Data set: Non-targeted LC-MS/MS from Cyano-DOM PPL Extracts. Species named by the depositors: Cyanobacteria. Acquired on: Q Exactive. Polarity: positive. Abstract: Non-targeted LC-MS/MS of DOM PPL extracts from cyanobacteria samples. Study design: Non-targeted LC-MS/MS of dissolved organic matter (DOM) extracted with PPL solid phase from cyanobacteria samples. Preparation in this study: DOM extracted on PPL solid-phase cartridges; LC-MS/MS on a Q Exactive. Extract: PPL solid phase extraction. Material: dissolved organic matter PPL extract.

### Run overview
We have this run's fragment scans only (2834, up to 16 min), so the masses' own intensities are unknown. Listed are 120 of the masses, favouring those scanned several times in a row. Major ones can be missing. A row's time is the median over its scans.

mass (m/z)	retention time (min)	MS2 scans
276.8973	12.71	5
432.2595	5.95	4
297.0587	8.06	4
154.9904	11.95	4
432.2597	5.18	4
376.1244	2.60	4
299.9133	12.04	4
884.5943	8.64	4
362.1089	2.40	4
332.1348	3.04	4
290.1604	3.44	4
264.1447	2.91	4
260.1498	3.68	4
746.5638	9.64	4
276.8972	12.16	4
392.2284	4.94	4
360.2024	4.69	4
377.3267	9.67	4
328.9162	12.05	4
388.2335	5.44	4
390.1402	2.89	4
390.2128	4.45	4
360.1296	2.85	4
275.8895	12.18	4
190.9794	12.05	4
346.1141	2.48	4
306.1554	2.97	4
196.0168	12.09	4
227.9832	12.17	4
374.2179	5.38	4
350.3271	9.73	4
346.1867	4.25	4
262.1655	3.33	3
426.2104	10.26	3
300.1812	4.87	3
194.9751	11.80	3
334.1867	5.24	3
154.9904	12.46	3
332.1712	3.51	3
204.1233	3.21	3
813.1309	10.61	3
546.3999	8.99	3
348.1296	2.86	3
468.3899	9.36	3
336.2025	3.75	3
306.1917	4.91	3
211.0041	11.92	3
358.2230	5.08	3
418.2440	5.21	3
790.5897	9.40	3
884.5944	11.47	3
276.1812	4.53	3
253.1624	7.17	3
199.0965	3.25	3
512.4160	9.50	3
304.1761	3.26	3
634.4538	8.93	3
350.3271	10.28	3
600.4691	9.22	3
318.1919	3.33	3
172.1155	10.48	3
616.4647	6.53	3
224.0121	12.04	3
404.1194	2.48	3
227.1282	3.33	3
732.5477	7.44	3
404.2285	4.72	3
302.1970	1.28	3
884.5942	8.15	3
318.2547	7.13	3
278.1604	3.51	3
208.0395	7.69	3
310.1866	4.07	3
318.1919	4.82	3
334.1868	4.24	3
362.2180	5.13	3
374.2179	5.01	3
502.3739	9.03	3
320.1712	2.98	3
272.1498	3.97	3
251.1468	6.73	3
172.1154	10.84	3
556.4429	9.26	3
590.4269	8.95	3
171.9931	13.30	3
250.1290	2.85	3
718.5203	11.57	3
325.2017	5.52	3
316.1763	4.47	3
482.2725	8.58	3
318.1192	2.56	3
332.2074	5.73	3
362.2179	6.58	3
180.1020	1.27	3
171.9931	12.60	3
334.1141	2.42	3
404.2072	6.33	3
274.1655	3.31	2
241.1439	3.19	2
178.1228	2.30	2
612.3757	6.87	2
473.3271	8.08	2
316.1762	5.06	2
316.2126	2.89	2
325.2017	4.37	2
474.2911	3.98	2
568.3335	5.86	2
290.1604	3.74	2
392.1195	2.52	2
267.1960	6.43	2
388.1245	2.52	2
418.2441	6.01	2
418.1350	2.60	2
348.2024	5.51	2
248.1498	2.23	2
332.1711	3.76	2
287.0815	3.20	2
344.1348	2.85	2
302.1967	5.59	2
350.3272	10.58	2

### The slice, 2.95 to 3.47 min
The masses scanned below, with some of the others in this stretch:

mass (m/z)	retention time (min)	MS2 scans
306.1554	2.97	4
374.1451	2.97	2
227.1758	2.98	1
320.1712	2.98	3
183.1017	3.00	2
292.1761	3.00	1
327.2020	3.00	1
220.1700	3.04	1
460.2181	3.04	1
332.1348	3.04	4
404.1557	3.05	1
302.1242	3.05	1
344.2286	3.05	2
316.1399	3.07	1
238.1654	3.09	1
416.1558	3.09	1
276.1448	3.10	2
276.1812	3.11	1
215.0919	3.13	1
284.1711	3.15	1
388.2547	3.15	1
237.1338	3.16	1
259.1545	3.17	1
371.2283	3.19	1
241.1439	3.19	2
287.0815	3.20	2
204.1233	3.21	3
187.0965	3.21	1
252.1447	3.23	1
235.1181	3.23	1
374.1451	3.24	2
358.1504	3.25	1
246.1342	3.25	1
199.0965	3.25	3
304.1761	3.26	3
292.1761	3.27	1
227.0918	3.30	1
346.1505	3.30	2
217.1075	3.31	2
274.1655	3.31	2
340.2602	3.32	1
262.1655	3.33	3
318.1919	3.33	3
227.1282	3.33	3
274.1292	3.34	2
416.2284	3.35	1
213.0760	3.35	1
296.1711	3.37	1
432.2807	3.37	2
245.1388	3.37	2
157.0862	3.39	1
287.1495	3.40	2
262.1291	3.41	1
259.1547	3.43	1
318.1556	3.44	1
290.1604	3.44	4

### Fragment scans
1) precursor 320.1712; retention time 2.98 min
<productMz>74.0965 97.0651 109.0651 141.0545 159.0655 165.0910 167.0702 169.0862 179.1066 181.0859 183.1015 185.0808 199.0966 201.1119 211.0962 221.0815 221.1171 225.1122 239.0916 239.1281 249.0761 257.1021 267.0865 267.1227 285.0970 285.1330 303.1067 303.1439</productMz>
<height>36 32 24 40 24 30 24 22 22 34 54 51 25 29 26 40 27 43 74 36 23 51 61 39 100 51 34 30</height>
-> Best ion formula, uncertain: C14H26NO7+. Confidence 0.66.
Annotated peaks:
  97.0651: C6H9O+
  109.0651: C7H9O+
  141.0545: C7H9O3+
  159.0655: C7H11O4+
  165.0910: C10H13O2+
  167.0702: C9H11O3+
  169.0862: C9H13O3+
  179.1066: C11H15O2+
  183.1015: C10H15O3+
  185.0808: C9H13O4+
  199.0966: C10H15O4+
  201.1119: C10H17O4+
  211.0962: C11H15O4+
  221.0815: C12H13O4+
  221.1171: C13H17O3+
  225.1122: C12H17O4+
  239.0916: C12H15O5+
  239.1281: C13H19O4+
  257.1021: C12H17O6+
  267.1227: C14H19O5+ (loss of 2 H2O + NH3)
  285.1330: C14H21O6+ (loss of H2O + NH3)
  303.1439: C14H23O7+ (loss of NH3)

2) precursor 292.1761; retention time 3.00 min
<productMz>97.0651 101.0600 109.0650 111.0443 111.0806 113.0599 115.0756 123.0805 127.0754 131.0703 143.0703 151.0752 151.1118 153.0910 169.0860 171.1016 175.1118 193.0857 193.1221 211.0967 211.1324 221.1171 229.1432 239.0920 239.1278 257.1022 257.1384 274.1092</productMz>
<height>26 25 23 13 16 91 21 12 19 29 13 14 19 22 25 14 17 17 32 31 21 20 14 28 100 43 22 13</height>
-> C13H26NO6+; most likely C13H22O6 as [M+NH4]+. No structure assigned. Confidence 0.85.
Annotated peaks:
  97.0651: C6H9O+
  101.0600: C5H9O2+
  109.0650: C7H9O+
  111.0443: C6H7O2+
  111.0806: C7H11O+
  113.0599: C6H9O2+
  115.0756: C6H11O2+
  123.0805: C8H11O+
  127.0754: C7H11O2+
  131.0703: C6H11O3+
  143.0703: C7H11O3+
  151.0752: C9H11O2+
  151.1118: C10H15O+
  153.0910: C9H13O2+
  171.1016: C9H15O3+
  175.1118: C12H15O+
  193.0857: C11H13O3+
  193.1221: C12H17O2+
  211.0967: C11H15O4+
  211.1324: C12H19O3+
  221.1171: C13H17O3+
  229.1432: C12H21O4+ (loss of CH5NO2)
  239.1278: C13H19O4+ (loss of 2 H2O + NH3)
  257.1384: C13H21O5+ (loss of H2O + NH3)

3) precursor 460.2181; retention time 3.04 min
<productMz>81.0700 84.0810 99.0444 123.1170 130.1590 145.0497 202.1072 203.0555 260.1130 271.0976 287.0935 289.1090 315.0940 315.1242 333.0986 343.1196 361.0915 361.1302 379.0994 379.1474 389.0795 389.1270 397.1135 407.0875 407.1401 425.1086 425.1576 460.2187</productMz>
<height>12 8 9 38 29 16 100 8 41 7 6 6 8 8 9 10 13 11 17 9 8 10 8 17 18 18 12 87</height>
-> Fragments with one fitting formula: 130.1590 C8H20N+, 123.1170 C9H15+, 99.0444 C5H7O2+, 84.0810 C5H10N+, 81.0700 C6H9+. Ranked ion formulas (unconfirmed): C21H34NO10+ 0.34. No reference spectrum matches.

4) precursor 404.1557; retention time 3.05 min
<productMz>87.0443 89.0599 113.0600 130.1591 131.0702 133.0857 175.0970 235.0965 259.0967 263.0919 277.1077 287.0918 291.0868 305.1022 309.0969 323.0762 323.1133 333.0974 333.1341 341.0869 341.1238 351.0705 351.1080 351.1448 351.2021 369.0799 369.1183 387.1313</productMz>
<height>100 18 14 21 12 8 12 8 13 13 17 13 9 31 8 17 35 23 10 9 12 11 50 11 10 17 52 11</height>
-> Ion formula C17H26NO10+; adduct and structure open. Confidence 1.00.
Annotated peaks:
  87.0443: C4H7O2+
  89.0599: C4H9O2+
  113.0600: C6H9O2+
  131.0702: C6H11O3+
  133.0857: C6H13O3+
  175.0970: C8H15O4+
  235.0965: C13H15O4+
  259.0967: C15H15O4+
  263.0919: C14H15O5+
  277.1077: C15H17O5+
  287.0918: C16H15O5+
  291.0868: C15H15O6+
  305.1022: C16H17O6+
  309.0969: C15H17O7+
  323.0762: C15H15O8+
  323.1133: C16H19O7+
  333.0974: C17H17O7+
  341.0869: C15H17O9+
  341.1238: C16H21O8+ (loss of CH5NO2)
  351.1080: C17H19O8+ (loss of 2 H2O + NH3)
  369.1183: C17H21O9+ (loss of H2O + NH3)

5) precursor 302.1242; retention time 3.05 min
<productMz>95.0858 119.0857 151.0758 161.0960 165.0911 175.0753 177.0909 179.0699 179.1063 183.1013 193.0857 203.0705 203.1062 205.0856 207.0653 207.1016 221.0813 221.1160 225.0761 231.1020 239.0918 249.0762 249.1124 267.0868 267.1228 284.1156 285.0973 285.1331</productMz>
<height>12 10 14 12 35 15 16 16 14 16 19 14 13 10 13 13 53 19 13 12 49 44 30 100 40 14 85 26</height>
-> Best ion formula, uncertain: C13H20NO7+. Confidence 0.67.
Annotated peaks:
  95.0858: C7H11+
  119.0857: C9H11+
  151.0758: C9H11O2+
  161.0960: C11H13O+
  165.0911: C10H13O2+
  175.0753: C11H11O2+
  177.0909: C11H13O2+
  179.0699: C10H11O3+
  179.1063: C11H15O2+
  183.1013: C10H15O3+
  193.0857: C11H13O3+
  203.0705: C12H11O3+
  205.0856: C12H13O3+
  207.0653: C11H11O4+
  207.1016: C12H15O3+ (loss of CH5NO4)
  221.0813: C12H13O4+
  225.0761: C11H13O5+ (loss of C2H7NO2)
  239.0918: C12H15O5+ (loss of CH5NO2)
  249.0762: C13H13O5+ (loss of 2 H2O + NH3)
  267.0868: C13H15O6+ (loss of H2O + NH3)
  285.0973: C13H17O7+ (loss of NH3)

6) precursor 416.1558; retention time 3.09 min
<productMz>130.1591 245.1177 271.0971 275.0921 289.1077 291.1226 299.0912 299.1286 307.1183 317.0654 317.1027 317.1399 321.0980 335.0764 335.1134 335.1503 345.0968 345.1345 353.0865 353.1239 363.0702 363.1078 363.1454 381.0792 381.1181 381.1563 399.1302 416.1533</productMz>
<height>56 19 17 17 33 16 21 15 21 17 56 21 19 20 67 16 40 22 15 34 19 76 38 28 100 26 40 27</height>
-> Ion formula C18H26NO10+; adduct and structure open. A better scan would help confirm this. Confidence 0.96.
Annotated peaks:
  245.1177: C15H17O3+
  271.0971: C16H15O4+
  275.0921: C15H15O5+
  289.1077: C16H17O5+
  291.1226: C16H19O5+
  299.0912: C17H15O5+
  307.1183: C16H19O6+
  317.0654: C16H13O7+
  317.1027: C17H17O6+
  321.0980: C16H17O7+
  335.0764: C16H15O8+
  335.1134: C17H19O7+
  345.0968: C18H17O7+
  353.0865: C16H17O9+
  353.1239: C17H21O8+ (loss of CH5NO2)
  363.1078: C18H19O8+ (loss of 2 H2O + NH3)
  381.1181: C18H21O9+ (loss of H2O + NH3)
  399.1302: C18H23O10+ (loss of NH3)
  416.1533: C18H26NO10+ (precursor)

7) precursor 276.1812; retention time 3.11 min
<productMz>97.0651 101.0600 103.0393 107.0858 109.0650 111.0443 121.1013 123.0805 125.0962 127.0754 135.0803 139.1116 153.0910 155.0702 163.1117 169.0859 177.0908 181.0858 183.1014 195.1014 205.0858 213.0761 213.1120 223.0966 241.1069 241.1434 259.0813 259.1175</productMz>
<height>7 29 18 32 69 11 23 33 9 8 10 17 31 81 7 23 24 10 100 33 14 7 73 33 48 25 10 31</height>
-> Best ion formula, uncertain: C13H26NO5+. Confidence 0.61.
Annotated peaks:
  97.0651: C6H9O+
  101.0600: C5H9O2+
  103.0393: C4H7O3+
  107.0858: C8H11+
  109.0650: C7H9O+
  111.0443: C6H7O2+
  121.1013: C9H13+
  123.0805: C8H11O+
  125.0962: C8H13O+
  127.0754: C7H11O2+
  135.0803: C9H11O+
  139.1116: C9H15O+
  163.1117: C11H15O+
  177.0908: C11H13O2+
  181.0858: C10H13O3+
  183.1014: C10H15O3+
  195.1014: C11H15O3+
  213.1120: C11H17O4+
  241.1434: C13H21O4+ (loss of H2O + NH3)

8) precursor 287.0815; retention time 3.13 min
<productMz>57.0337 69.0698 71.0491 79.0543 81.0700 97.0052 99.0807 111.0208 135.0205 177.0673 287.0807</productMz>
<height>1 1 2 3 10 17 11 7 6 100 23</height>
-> Likely CCC1(COP(C)(=O)OC)COP(C)(=O)OC1 (C9H20O6P2, [M+H]+). Confidence 0.78. Class: Organooxygen compounds.
Annotated peaks:
  81.0700: C6H9+
  97.0052: CH6O3P+
  99.0807: C6H11O+
  111.0208: C2H8O3P+
  135.0205: C4H8O3P+
  177.0673: C7H14O3P+ (*CC1(CC)COP(C)(=O)OC1)
  287.0807: C9H21O6P2+ (precursor)
Candidates for C9H20O6P2 [M+H]+, with the chance of each:
  CCC1(COP(C)(=O)OC)COP(C)(=O)OC1 0.78
  none of these 0.22

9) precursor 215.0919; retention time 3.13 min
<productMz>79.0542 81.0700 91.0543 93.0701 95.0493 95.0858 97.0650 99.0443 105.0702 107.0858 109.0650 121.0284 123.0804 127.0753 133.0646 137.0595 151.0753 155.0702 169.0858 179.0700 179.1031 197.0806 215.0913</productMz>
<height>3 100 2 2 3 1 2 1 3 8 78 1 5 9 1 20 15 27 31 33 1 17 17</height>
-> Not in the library, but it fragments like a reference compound (CC=CC(CC(=O)O)CC(=O)O) offset by +42.0106 = +C2H2O. Ion C10H15O5+, neutral C10H14O5. The scaffold is a hypothesis.
Annotated peaks:
  79.0542: C6H7+
  81.0700: C6H9+
  91.0543: C7H7+
  95.0493: C6H7O+
  109.0650: C7H9O+
  123.0804: C8H11O+ (loss of C2H4O4)
  127.0753: C7H11O2+ (loss of C3H4O3)
  133.0646: C9H9O+
  137.0595: C8H9O2+ (loss of C2H6O3)
  151.0753: C9H11O2+ (loss of CH2O2 + H2O)
  155.0702: C8H11O3+ (loss of C2H4O2)
  169.0858: C9H13O3+ (loss of CH2O2)
  179.0700: C10H11O3+ (loss of 2 H2O)
  197.0806: C10H13O4+ (loss of H2O)
  215.0913: C10H15O5+ (precursor)

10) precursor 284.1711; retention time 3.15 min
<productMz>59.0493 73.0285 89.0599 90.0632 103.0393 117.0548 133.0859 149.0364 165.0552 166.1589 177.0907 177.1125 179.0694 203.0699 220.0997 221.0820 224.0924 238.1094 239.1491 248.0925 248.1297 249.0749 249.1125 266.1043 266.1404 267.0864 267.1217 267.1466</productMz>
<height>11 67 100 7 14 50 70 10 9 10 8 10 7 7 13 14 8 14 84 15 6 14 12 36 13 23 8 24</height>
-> C11H26NO7+; most likely C11H22O7 as [M+NH4]+. No structure assigned. Confidence 0.97.
Annotated peaks:
  59.0493: C3H7O+
  73.0285: C3H5O2+
  89.0599: C4H9O2+
  103.0393: C4H7O3+
  117.0548: C5H9O3+
  133.0859: C6H13O3+
  177.1125: C8H17O4+
  239.1491: C10H23O6+ (loss of CH3NO)

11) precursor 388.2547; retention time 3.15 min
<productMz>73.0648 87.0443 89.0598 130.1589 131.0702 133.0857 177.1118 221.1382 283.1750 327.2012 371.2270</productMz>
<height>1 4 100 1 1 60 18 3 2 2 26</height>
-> [M+NH4]+ of C16H34O9: Octaethylene glycol, OCCOCCOCCOCCOCCOCCOCCOCCO. Confidence 0.91. Class: Organooxygen compounds.
Annotated peaks:
  87.0443: C4H7O2+
  89.0598: C4H9O2+ (*CCOCCO)
  133.0857: C6H13O3+ (*CCOCCOCCO)
  177.1118: C8H17O4+ (*CCOCCOCCOCCO)
  371.2270: C16H35O9+ (loss of NH3)
Candidates for C16H34O9 [M+NH4]+, with the chance of each:
  Octaethylene glycol, OCCOCCOCCOCCOCCOCCOCCOCCO 0.91
  none of these 0.09

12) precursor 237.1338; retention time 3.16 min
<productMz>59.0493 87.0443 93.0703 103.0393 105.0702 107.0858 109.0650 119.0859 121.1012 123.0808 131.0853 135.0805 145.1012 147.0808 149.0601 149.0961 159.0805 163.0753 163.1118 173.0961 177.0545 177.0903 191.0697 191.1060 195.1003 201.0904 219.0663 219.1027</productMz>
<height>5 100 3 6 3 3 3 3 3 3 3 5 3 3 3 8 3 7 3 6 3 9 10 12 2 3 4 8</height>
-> C10H21O6+; most likely C10H20O6 as [M+H]+. No structure assigned. Confidence 0.99.
Annotated peaks:
  59.0493: C3H7O+
  87.0443: C4H7O2+
  103.0393: C4H7O3+
  135.0805: C9H11O+

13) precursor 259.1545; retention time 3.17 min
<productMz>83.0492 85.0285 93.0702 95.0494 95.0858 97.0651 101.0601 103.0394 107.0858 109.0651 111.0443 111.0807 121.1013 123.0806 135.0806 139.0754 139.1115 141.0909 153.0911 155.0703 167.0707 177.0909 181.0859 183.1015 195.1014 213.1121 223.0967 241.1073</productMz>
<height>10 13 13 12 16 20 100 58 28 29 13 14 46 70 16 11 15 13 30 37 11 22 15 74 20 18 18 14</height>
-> Best ion formula, uncertain: C13H23O5+. Confidence 0.61.
Annotated peaks:
  83.0492: C5H7O+
  85.0285: C4H5O2+
  93.0702: C7H9+
  95.0494: C6H7O+
  95.0858: C7H11+
  97.0651: C6H9O+
  101.0601: C5H9O2+
  103.0394: C4H7O3+
  107.0858: C8H11+
  109.0651: C7H9O+
  111.0443: C6H7O2+
  111.0807: C7H11O+
  121.1013: C9H13+
  123.0806: C8H11O+
  135.0806: C9H11O+
  139.0754: C8H11O2+
  139.1115: C9H15O+
  141.0909: C8H13O2+
  153.0911: C9H13O2+
  155.0703: C8H11O3+
  177.0909: C11H13O2+
  181.0859: C10H13O3+
  183.1015: C10H15O3+ (loss of C3H8O2)
  195.1014: C11H15O3+
  213.1121: C11H17O4+ (loss of C2H6O)

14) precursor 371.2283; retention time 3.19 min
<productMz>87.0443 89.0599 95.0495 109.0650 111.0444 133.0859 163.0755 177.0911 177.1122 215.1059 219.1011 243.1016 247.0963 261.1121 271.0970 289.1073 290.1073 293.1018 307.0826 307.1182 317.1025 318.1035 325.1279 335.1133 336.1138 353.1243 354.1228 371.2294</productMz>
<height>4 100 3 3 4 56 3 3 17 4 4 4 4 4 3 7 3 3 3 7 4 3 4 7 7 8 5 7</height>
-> Comes out with scan 11, and together they fit one molecule, C16H34O9, as [M+NH4]+ there and [M+H]+ here. Tentatively Octaethylene glycol, OCCOCCOCCOCCOCCOCCOCCOCCO (C16H34O9, [M+H]+). Confidence 0.64.
Annotated peaks:
  87.0443: C4H7O2+
  89.0599: C4H9O2+
  133.0859: C6H13O3+
  177.1122: C8H17O4+
  371.2294: C16H35O9+ (precursor)
Candidates for C16H34O9 [M+H]+, with the chance of each:
  Octaethylene glycol, OCCOCCOCCOCCOCCOCCOCCOCCO 0.64
  none of these 0.36

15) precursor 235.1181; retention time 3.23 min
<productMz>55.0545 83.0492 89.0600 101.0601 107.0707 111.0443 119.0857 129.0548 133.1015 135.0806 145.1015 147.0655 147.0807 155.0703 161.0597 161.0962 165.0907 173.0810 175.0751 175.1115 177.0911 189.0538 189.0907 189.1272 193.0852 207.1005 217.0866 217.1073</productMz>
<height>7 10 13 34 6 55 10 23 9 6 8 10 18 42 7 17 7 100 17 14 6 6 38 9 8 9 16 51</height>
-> C10H19O6+; most likely C10H18O6 as [M+H]+. No structure assigned. Confidence 0.98.
Annotated peaks:
  55.0545: C4H7+
  83.0492: C5H7O+
  89.0600: C4H9O2+
  101.0601: C5H9O2+
  107.0707: C4H11O3+
  111.0443: C6H7O2+
  119.0857: C9H11+
  129.0548: C6H9O3+
  135.0806: C9H11O+
  147.0655: C6H11O4+ (loss of C4H8O2)
  155.0703: C8H11O3+
  173.0810: C8H13O4+ (loss of C2H6O2)
  217.1073: C10H17O5+ (loss of H2O)
Candidates for C10H18O6 [M+H]+, with the chance of each:
  6-[2-(2-hydroxyethoxy)ethoxy]-6-oxohexanoic acid, O=C(O)CCCCC(=O)OCCOCCO 0.10
  bis(2-hydroxyethyl) hexanedioate, O=C(CCCCC(=O)OCCO)OCCO 0.07
  none of these 0.83

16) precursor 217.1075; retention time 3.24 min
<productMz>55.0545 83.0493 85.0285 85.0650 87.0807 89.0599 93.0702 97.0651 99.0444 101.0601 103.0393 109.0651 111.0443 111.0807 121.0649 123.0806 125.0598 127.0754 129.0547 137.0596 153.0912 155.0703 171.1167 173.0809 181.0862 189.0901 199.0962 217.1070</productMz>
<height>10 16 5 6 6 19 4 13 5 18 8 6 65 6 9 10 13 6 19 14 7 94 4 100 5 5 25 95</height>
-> [M+H]+ of C10H16O5; a weak lead is Lactone G (AA-DEG), O=C1CCCCC(=O)OCCOCCO1 or something close to it. Confidence 0.60.
Annotated peaks:
  55.0545: C4H7+
  83.0493: C5H7O+
  85.0285: C4H5O2+
  85.0650: C5H9O+
  87.0807: C5H11O+
  89.0599: C4H9O2+
  93.0702: C7H9+
  97.0651: C6H9O+
  99.0444: C5H7O2+
  101.0601: C5H9O2+
  103.0393: C4H7O3+
  109.0651: C7H9O+
  111.0443: C6H7O2+
  111.0807: C7H11O+
  121.0649: C8H9O+
  123.0806: C8H11O+ (loss of C2H6O4)
  125.0598: C7H9O2+ (loss of C3H8O3)
  127.0754: C7H11O2+ (loss of C3H6O3)
  129.0547: C6H9O3+ (loss of C4H8O2)
  137.0596: C8H9O2+
  153.0912: C9H13O2+ (loss of CH2O2 + H2O)
  155.0703: C8H11O3+ (loss of C2H6O2)
  173.0809: C8H13O4+ (loss of C2H4O)
  181.0862: C10H13O3+ (loss of 2 H2O)
  199.0962: C10H15O4+ (loss of H2O)
  217.1070: C10H17O5+ (precursor)
Candidates for C10H16O5 [M+H]+, with the chance of each:
  Lactone G (AA-DEG), O=C1CCCCC(=O)OCCOCCO1 0.30
  none of these 0.70

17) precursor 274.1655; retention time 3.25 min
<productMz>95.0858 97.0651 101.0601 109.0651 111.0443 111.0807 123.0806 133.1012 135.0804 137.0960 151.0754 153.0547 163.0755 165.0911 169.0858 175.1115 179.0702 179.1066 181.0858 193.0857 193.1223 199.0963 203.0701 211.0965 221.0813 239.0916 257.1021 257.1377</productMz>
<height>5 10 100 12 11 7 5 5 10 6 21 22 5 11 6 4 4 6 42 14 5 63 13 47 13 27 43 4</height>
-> Best ion formula, uncertain: C13H24NO5+. Confidence 0.62.
Annotated peaks:
  95.0858: C7H11+
  97.0651: C6H9O+
  101.0601: C5H9O2+
  109.0651: C7H9O+
  111.0443: C6H7O2+
  111.0807: C7H11O+
  123.0806: C8H11O+
  133.1012: C10H13+
  135.0804: C9H11O+
  137.0960: C9H13O+
  163.0755: C10H11O2+
  165.0911: C10H13O2+
  169.0858: C9H13O3+
  175.1115: C12H15O+
  179.0702: C10H11O3+
  179.1066: C11H15O2+
  181.0858: C10H13O3+
  193.0857: C11H13O3+
  193.1223: C12H17O2+
  199.0963: C10H15O4+ (loss of C3H9NO)
  211.0965: C11H15O4+
  257.1377: C13H21O5+ (loss of NH3)

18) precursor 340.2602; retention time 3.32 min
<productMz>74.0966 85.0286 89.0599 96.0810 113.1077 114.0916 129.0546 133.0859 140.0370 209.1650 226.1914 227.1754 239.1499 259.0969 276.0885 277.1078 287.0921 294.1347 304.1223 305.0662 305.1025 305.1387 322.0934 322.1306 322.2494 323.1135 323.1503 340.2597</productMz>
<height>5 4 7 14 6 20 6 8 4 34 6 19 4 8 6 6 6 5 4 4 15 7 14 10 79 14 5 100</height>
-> Tentatively O=C1CCCCCNC(=O)CCCCCNC(=O)CCCCCN1 (C18H33N3O3, [M+H]+). Confidence 0.65. Class: Lactams.
Annotated peaks:
  74.0966: C4H12N+
  85.0286: C4H5O2+
  96.0810: C6H10N+
  113.1077: C6H13N2+
  114.0916: C6H12NO+
  129.0546: C6H9O3+
  209.1650: C12H21N2O+
  226.1914: C12H24N3O+
  227.1754: C12H23N2O2+
  322.2494: C18H32N3O2+ (loss of H2O)
  340.2597: C18H34N3O3+ (precursor)
Candidates, with the chance of each:
  O=C1CCCCCNC(=O)CCCCCNC(=O)CCCCCN1 as [M+H]+ 0.65
  6-[6-(6-aminohexanoylamino)hexanoylamino]hexanoic acid, NCCCCCC(=O)NCCCCCC(=O)NCCCCCC(=O)O as [M+H-H2O]+ 0.03
  none of these 0.32

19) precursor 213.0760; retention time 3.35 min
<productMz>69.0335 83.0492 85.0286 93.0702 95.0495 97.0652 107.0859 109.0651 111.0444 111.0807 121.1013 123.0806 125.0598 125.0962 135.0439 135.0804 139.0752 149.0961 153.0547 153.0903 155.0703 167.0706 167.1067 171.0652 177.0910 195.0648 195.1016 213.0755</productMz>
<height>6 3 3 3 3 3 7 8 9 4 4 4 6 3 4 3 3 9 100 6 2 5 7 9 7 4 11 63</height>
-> C10H13O5+; most likely C10H12O5 as [M+H]+. No structure assigned. Confidence 0.74.
Annotated peaks:
  69.0335: C4H5O+
  107.0859: C8H11+
  109.0651: C7H9O+
  111.0444: C6H7O2+
  111.0807: C7H11O+
  123.0806: C8H11O+ (loss of C2H2O4)
  125.0598: C7H9O2+ (loss of C3H4O3)
  153.0547: C8H9O3+ (loss of C2H4O2)
  167.0706: C9H11O3+ (loss of CH2O2)
  171.0652: C8H11O4+ (loss of C2H2O)
  213.0755: C10H13O5+ (precursor)

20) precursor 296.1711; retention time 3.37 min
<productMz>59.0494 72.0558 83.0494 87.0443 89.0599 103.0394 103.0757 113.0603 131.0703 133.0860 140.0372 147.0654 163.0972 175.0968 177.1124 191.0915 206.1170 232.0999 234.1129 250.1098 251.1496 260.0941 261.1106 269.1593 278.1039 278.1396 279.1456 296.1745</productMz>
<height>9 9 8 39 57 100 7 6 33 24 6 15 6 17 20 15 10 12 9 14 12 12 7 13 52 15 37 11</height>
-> Tentatively 1,4,7,10,13,16-hexaoxacyclooctadecan-2-one, O=C1COCCOCCOCCOCCOCCO1 (C12H22O7, [M+NH4]+). Confidence 0.62.
Annotated peaks:
  59.0494: C3H7O+
  83.0494: C5H7O+
  87.0443: C4H7O2+
  89.0599: C4H9O2+
  103.0394: C4H7O3+
  103.0757: C5H11O2+
  113.0603: C6H9O2+
  131.0703: C6H11O3+
  133.0860: C6H13O3+
  147.0654: C6H11O4+
  163.0972: C7H15O4+
  175.0968: C8H15O4+
  177.1124: C8H17O4+
  191.0915: C8H15O5+
  206.1170: C12H16NO2+
  251.1496: C11H23O6+ (loss of CH3NO)
  269.1593: C11H25O7+ (loss of HCN)
  279.1456: C12H23O7+ (loss of NH3)
Candidates for C12H22O7 [M+NH4]+, with the chance of each:
  1,4,7,10,13,16-hexaoxacyclooctadecan-2-one, O=C1COCCOCCOCCOCCOCCO1 0.62
  none of these 0.38

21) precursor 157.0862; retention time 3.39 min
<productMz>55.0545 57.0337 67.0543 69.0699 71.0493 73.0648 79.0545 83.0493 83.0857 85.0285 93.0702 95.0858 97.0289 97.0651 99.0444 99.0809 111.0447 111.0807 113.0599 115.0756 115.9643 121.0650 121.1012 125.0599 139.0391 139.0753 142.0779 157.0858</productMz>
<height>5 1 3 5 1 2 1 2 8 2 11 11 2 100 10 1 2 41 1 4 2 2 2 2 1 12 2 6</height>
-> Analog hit: Monomethyl glutaric acid | COC(=O)CCCC(=O)O | [M+H-H2O]+ | delta +28.0313 | +C2H4. That gives C8H13O3+. The link is tentative.
Annotated peaks:
  55.0545: C4H7+
  57.0337: C3H5O+
  67.0543: C5H7+ (loss of C3H6O3)
  71.0493: C4H7O+ (loss of C4H6O2)
  83.0493: C5H7O+ (loss of C3H6O2)
  83.0857: C6H11+ (loss of C2H2O3)
  85.0285: C4H5O2+ (loss of C4H8O)
  93.0702: C7H9+ (loss of CH2O2 + H2O)
  95.0858: C7H11+ (loss of CH2O3)
  97.0651: C6H9O+ (loss of C2H4O2)
  99.0444: C5H7O2+ (loss of C3H6O)
  99.0809: C6H11O+ (loss of C2H2O2)
  111.0447: C6H7O2+ (loss of C2H6O)
  111.0807: C7H11O+ (loss of CH2O2)
  113.0599: C6H9O2+ (loss of C2H4O)
  139.0753: C8H11O2+ (loss of H2O)
  157.0858: C8H13O3+ (precursor)

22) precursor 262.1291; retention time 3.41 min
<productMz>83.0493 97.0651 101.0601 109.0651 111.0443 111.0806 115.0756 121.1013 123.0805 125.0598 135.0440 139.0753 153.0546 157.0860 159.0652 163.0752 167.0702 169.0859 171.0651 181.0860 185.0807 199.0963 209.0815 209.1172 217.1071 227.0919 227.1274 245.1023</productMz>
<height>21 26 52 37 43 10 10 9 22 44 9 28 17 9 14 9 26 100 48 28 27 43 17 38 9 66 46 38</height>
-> Ion formula C11H20NO6+; adduct and structure open. Confidence 1.00.
Annotated peaks:
  83.0493: C5H7O+
  97.0651: C6H9O+
  101.0601: C5H9O2+
  109.0651: C7H9O+
  111.0443: C6H7O2+
  111.0806: C7H11O+
  115.0756: C6H11O2+
  121.1013: C9H13+
  123.0805: C8H11O+
  125.0598: C7H9O2+
  135.0440: C8H7O2+
  139.0753: C8H11O2+
  153.0546: C8H9O3+
  157.0860: C8H13O3+
  159.0652: C7H11O4+
  163.0752: C10H11O2+
  167.0702: C9H11O3+
  169.0859: C9H13O3+ (loss of C2H7NO3)
  171.0651: C8H11O4+ (loss of C3H9NO2)
  181.0860: C10H13O3+
  185.0807: C9H13O4+ (loss of C2H7NO2)
  199.0963: C10H15O4+ (loss of CH5NO2)
  209.0815: C11H13O4+ (loss of 2 H2O + NH3)
  217.1071: C10H17O5+ (loss of CH3NO)
  227.0919: C11H15O5+ (loss of H2O + NH3)
  245.1023: C11H17O6+ (loss of NH3)

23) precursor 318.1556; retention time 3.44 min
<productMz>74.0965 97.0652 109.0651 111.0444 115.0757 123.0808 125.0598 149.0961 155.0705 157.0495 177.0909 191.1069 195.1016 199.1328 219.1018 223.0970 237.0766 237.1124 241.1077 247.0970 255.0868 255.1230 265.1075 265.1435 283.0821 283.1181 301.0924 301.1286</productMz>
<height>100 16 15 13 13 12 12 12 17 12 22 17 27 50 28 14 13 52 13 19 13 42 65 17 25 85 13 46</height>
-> Ion formula C14H24NO7+; adduct and structure open. Confidence 1.00.
Annotated peaks:
  97.0652: C6H9O+
  109.0651: C7H9O+
  111.0444: C6H7O2+
  115.0757: C6H11O2+
  123.0808: C8H11O+
  125.0598: C7H9O2+
  149.0961: C10H13O+
  155.0705: C8H11O3+
  157.0495: C7H9O4+
  177.0909: C11H13O2+
  191.1069: C12H15O2+
  195.1016: C11H15O3+
  199.1328: C11H19O3+
  219.1018: C13H15O3+
  223.0970: C12H15O4+
  237.0766: C12H13O5+
  237.1124: C13H17O4+
  241.1077: C12H17O5+ (loss of C2H7NO2)
  247.0970: C14H15O4+
  255.0868: C12H15O6+
  255.1230: C13H19O5+ (loss of CH5NO2)
  265.1075: C14H17O5+ (loss of 2 H2O + NH3)
  283.1181: C14H19O6+ (loss of H2O + NH3)
  301.1286: C14H21O7+ (loss of NH3)

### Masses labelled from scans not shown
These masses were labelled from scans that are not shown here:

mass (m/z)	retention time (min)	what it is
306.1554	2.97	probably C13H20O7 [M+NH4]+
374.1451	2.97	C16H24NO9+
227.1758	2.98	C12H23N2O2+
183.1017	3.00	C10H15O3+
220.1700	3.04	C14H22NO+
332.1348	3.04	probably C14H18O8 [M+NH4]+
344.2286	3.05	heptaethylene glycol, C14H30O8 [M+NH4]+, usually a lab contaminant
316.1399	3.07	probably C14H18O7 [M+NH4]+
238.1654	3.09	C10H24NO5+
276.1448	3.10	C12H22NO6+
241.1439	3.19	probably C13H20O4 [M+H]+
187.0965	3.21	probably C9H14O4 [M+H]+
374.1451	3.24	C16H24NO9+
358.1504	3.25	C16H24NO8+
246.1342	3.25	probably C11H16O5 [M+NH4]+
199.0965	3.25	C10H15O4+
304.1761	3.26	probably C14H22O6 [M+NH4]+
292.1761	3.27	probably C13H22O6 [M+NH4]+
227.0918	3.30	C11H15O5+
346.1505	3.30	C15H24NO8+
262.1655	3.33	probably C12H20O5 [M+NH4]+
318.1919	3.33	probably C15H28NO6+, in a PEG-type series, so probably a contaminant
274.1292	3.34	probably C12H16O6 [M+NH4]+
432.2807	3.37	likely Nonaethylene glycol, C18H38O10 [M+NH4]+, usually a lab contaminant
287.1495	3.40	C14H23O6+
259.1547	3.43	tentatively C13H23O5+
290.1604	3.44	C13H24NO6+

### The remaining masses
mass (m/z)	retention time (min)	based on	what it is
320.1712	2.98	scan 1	tentatively C14H26NO7+
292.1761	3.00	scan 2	probably C13H22O6 [M+NH4]+
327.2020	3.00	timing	probably [M+H]+ of the molecule that gives 344.2286 (heptaethylene glycol), usually a lab contaminant
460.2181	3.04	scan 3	not assigned
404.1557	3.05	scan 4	C17H26NO10+
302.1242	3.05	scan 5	tentatively C13H20NO7+
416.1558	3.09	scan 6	probably C18H26NO10+
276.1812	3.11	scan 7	tentatively C13H26NO5+
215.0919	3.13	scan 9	C10H15O5+
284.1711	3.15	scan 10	probably C11H22O7 [M+NH4]+
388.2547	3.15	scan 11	Octaethylene glycol, C16H34O9 [M+NH4]+, usually a lab contaminant
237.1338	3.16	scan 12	probably C10H20O6 [M+H]+
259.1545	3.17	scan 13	tentatively C13H23O5+
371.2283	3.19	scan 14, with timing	probably [M+H]+ of the molecule that gives 388.2547 (Octaethylene glycol), usually a lab contaminant
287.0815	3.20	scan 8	likely CCC1(COP(C)(=O)OC)COP(C)(=O)OC1, C9H20O6P2 [M+H]+, usually a lab contaminant
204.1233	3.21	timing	probably [M+NH4]+ of the molecule that gives 187.0965 (C9H14O4)
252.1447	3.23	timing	probably [M+NH4]+ of the molecule that gives 235.1181 (C10H18O6)
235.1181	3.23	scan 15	probably C10H18O6 [M+H]+
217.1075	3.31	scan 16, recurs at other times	tentatively Lactone G (AA-DEG) or an isomer, C10H16O5 [M+H]+, usually a lab contaminant (perhaps background, or a peak's tail)
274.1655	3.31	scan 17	tentatively C13H24NO5+, in a PEG-type series, so probably a contaminant
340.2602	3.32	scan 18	tentatively O=C1CCCCCNC(=O)CCCCCNC(=O)CCCCCN1, C18H33N3O3 [M+H]+, usually a lab contaminant
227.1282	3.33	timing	probably [M+H-H2O]+ of the molecule that gives 262.1655 (C12H20O5)
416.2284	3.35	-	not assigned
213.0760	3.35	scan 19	probably C10H12O5 [M+H]+
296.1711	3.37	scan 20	tentatively 1,4,7,10,13,16-hexaoxacyclooctadecan-2-one, C12H22O7 [M+NH4]+, usually a lab contaminant
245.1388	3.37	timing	probably [M+H]+ of the molecule that gives 262.1655 (C12H20O5)
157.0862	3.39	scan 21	C8H13O3+
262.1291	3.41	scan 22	C11H20NO6+
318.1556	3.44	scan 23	C14H24NO7+

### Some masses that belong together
- At 3.05 min, 2 masses probably come from one molecule, heptaethylene glycol (C14H30O8), usually a lab contaminant: 344.2286 [M+NH4]+ and 327.2020 [M+H]+.
- At 3.15 min, 2 masses probably come from one molecule, Octaethylene glycol (C16H34O9), usually a lab contaminant: 388.2547 [M+NH4]+ and 371.2283 [M+H]+.
- At 3.21 min, 2 masses probably come from one molecule, C9H14O4: 187.0965 [M+H]+ and 204.1233 [M+NH4]+.
- At 3.23 min, 2 masses probably come from one molecule, C10H18O6: 235.1181 [M+H]+ and 252.1447 [M+NH4]+.
- At 3.33 min, 3 masses probably come from one molecule, C12H20O5: 262.1655 [M+NH4]+, 245.1388 [M+H]+ and 227.1282 [M+H-H2O]+.